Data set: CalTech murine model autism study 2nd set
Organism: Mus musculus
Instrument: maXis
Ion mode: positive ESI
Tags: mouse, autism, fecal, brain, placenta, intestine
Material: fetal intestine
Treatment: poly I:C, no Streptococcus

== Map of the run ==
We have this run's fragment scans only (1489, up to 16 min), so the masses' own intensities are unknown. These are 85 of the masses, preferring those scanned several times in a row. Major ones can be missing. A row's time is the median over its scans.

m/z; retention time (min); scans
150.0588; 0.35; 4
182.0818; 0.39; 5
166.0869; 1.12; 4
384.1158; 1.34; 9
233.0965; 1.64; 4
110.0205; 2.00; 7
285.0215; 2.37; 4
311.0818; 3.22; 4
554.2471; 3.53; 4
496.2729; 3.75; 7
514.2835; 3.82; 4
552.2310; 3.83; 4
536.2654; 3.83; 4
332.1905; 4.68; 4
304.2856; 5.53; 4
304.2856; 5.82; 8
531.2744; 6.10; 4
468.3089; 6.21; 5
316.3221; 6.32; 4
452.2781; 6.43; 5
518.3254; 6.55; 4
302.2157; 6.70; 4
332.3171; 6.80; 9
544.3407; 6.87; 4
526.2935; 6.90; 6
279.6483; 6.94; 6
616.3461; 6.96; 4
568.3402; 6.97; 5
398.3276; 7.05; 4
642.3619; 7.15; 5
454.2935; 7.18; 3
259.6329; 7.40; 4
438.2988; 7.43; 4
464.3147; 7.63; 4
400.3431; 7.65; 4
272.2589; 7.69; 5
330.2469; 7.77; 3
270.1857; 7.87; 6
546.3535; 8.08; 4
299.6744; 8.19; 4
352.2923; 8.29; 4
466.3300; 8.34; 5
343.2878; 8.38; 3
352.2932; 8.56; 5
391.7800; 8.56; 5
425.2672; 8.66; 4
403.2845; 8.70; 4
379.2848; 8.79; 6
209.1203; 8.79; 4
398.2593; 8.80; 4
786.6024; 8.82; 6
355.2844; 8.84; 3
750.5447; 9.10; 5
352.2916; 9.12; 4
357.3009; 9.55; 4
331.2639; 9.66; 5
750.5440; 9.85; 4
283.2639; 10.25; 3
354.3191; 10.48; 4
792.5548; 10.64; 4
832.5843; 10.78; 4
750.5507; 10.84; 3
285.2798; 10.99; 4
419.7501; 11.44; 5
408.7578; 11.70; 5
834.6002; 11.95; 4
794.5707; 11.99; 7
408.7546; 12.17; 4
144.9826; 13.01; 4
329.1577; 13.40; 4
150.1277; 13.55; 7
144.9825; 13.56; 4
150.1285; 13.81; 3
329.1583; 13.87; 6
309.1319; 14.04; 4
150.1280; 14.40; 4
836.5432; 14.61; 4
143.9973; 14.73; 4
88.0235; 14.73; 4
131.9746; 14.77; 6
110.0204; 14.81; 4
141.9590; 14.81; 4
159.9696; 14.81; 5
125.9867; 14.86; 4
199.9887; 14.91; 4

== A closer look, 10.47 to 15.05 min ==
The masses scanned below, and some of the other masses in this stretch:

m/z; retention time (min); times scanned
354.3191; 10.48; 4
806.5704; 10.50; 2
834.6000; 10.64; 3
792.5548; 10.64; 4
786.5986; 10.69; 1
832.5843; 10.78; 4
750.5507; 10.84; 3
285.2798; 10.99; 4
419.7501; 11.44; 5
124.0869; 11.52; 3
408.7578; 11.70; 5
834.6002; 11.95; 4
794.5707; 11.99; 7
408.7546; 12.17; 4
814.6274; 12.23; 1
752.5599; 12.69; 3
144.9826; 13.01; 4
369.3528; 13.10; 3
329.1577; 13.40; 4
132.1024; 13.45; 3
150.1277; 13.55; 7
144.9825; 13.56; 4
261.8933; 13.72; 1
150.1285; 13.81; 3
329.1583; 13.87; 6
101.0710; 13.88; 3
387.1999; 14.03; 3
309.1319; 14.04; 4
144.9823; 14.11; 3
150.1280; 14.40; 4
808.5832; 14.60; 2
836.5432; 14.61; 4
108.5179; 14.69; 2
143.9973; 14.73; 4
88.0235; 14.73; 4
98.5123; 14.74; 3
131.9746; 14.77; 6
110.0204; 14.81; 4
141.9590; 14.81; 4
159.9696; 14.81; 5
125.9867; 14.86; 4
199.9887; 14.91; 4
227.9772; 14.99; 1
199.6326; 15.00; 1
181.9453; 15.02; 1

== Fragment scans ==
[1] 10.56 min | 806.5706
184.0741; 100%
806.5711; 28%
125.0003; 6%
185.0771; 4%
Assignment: PC 38:6, C46H80NO8P, [M+H]+; phosphatidylcholine by its class-specific fragments.
Annotated peaks: 806.5711: C46H81NO8P+ (precursor); 184.0741: C5H15NO4P+; 125.0003: C2H6O4P+

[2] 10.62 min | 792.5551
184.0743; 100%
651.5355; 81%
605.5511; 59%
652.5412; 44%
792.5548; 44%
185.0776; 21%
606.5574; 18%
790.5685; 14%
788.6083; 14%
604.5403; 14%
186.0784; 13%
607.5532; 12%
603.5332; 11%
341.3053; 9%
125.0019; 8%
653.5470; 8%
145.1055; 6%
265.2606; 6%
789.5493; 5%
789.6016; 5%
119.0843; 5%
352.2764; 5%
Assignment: The ion is C45H79NO8P+.
Annotated peaks: 792.5548: C45H79NO8P+ (precursor); 651.5355: C43H71O4+ loss of C2H8NO4P; 605.5511: C39H73O4+ loss of C6H6NO4P; 341.3053: C21H41O3+; 184.0743: C5H15NO4P+

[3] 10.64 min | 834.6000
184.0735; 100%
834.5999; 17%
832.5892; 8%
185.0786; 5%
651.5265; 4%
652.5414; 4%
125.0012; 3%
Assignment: phosphatidylcholine; PC 40:6; C48H84NO8P; [M+H]+.
Annotated peaks: 834.5999: C48H85NO8P+ (precursor); 184.0735: C5H15NO4P+

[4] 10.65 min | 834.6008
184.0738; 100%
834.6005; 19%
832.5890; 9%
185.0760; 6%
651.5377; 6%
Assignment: Lipid: PC 40:6 (C48H84NO8P, [M+H]+).
Annotated peaks: 834.6005: C48H85NO8P+ (precursor); 651.5377: C43H71O4+ loss of C5H14NO4P; 184.0738: C5H15NO4P+

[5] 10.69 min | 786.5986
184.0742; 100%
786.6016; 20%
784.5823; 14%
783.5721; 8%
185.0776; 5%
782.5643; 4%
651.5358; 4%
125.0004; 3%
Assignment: Fragments are those of a phosphatidylcholine. Mass fits PC 36:2, C44H84NO8P, as [M+H]+.
Annotated peaks: 786.6016: C44H85NO8P+ (precursor); 184.0742: C5H15NO4P+

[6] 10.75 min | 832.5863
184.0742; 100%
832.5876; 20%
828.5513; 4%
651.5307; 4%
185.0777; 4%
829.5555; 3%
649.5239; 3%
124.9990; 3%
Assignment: [M+H]+ of PC 40:7, C48H82NO8P (rule-based lipid annotation).
Annotated peaks: 832.5876: C48H83NO8P+ (precursor); 184.0742: C5H15NO4P+

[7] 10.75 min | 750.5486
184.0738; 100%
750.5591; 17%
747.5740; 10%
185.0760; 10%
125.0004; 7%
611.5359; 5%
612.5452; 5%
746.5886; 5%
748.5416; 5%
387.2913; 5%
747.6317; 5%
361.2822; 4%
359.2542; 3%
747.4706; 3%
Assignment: Likely formula C40H80NO7PS ([M+H]+, ion C40H81NO7PS+). Class: Glycerophospholipids.
Annotated peaks: 387.2913: C25H39O3+; 184.0738: C5H15NO4P+; 125.0004: C2H6O4P+

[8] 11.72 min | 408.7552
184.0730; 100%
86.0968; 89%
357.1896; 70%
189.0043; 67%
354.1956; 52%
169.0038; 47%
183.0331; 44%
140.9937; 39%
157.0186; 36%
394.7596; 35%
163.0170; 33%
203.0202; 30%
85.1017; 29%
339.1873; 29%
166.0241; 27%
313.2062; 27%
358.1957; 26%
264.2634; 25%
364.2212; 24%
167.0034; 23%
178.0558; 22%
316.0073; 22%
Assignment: Low-mass fragments fit 86.0968 C5H12N+, 85.1017 C6H13+. No confident formula. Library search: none.

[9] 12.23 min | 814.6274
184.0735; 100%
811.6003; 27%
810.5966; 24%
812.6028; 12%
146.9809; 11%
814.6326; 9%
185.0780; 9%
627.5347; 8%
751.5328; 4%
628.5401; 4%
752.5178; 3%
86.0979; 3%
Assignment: Likely the lipid PC 38:3 (C46H86NO8P, [M+H]+). The selected precursor is its M+2 isotope peak.

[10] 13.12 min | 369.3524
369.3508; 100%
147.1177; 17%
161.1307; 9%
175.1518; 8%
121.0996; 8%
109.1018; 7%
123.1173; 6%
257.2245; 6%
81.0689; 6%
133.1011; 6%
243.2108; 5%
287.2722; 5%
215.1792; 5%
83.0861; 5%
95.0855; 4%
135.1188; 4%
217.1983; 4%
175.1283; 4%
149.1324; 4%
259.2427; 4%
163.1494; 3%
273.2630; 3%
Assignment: The ion is C27H45+.

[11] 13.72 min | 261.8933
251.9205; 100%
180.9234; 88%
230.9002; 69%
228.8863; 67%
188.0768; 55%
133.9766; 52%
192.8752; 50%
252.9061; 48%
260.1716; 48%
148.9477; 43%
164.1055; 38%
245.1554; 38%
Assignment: Likely inorganic or metal-containing ion.

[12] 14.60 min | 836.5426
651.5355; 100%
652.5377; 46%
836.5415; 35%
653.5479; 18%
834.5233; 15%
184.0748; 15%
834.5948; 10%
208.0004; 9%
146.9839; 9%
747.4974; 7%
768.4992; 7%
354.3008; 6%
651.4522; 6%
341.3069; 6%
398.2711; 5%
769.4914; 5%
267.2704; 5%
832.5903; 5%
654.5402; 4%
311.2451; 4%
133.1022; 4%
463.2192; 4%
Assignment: Tentative composition C46H79NO10P+.

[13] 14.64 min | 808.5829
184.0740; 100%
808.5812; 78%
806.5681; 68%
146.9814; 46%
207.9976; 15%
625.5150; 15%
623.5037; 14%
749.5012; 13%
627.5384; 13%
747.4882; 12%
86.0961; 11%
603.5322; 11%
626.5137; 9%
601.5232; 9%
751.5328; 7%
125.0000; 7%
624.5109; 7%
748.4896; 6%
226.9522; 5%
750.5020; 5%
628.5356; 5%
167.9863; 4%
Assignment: Tentative composition C44H84NNaO8P+. Class: Glycerophospholipids.
Annotated peaks: 808.5812: C44H84NNaO8P+ (precursor); 627.5384: C41H71O4+; 603.5322: C37H72NaO4+; 146.9814: C2H5NaO4P+; 86.0961: C5H12N+

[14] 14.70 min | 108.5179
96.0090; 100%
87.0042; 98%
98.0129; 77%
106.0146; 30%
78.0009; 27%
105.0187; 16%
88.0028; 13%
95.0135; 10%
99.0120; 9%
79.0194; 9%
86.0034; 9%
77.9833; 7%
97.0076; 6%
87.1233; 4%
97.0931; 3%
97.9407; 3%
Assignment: No confident formula. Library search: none.

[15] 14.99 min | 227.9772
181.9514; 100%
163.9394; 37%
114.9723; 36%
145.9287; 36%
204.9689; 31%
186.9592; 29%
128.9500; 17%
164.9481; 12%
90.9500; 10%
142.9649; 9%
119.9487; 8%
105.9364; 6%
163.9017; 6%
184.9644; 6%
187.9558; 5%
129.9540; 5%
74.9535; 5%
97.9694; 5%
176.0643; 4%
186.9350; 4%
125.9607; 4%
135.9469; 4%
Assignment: Likely inorganic or metal-containing ion.

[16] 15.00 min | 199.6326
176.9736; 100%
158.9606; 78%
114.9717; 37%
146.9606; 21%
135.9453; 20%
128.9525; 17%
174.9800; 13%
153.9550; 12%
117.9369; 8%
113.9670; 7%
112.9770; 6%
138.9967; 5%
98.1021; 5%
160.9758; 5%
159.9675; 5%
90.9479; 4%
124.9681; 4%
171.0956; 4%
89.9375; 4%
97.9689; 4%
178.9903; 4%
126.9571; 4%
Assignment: Likely inorganic or metal-containing ion.

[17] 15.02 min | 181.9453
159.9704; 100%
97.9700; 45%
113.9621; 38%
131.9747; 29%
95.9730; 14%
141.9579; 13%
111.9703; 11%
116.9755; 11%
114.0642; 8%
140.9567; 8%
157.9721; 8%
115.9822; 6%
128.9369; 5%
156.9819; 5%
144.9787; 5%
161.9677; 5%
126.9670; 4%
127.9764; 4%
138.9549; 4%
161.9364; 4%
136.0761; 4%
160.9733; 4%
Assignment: Likely inorganic or metal-containing ion.

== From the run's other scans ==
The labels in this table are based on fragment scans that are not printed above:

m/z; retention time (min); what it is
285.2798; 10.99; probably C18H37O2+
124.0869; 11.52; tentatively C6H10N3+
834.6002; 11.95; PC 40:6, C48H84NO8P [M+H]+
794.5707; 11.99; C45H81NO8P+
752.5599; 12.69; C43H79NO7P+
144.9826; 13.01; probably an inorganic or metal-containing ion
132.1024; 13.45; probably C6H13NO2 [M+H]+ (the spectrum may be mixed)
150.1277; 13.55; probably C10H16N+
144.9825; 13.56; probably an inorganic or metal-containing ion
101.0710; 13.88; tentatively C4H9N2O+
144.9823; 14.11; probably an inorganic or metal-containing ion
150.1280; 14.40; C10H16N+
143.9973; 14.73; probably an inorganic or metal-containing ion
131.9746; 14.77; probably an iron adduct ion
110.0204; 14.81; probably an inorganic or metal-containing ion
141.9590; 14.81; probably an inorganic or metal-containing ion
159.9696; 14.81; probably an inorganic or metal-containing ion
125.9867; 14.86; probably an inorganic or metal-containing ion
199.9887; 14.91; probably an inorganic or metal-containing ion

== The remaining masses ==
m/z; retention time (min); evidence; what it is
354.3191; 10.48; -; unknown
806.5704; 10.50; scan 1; PC 38:6, C46H80NO8P [M+H]+
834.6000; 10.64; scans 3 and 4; PC 40:6, C48H84NO8P [M+H]+
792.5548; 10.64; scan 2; C45H79NO8P+
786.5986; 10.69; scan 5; PC 36:2, C44H84NO8P [M+H]+
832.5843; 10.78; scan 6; PC 40:7, C48H82NO8P [M+H]+
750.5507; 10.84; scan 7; probably C40H80NO7PS [M+H]+
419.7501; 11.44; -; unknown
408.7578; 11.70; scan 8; unknown
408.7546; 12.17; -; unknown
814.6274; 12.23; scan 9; perhaps an isotope peak of C46H87NO8P+
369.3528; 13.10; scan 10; probably C27H45+
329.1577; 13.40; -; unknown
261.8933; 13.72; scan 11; probably an inorganic or metal-containing ion
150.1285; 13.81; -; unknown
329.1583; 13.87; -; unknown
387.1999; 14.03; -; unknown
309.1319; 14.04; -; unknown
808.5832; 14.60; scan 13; tentatively C44H84NNaO8P+
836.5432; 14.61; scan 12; tentatively C46H79NO10P+
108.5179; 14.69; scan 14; unknown
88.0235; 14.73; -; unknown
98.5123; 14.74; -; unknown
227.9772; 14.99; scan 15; probably an inorganic or metal-containing ion
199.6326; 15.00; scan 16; probably an inorganic or metal-containing ion
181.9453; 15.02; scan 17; probably an inorganic or metal-containing ion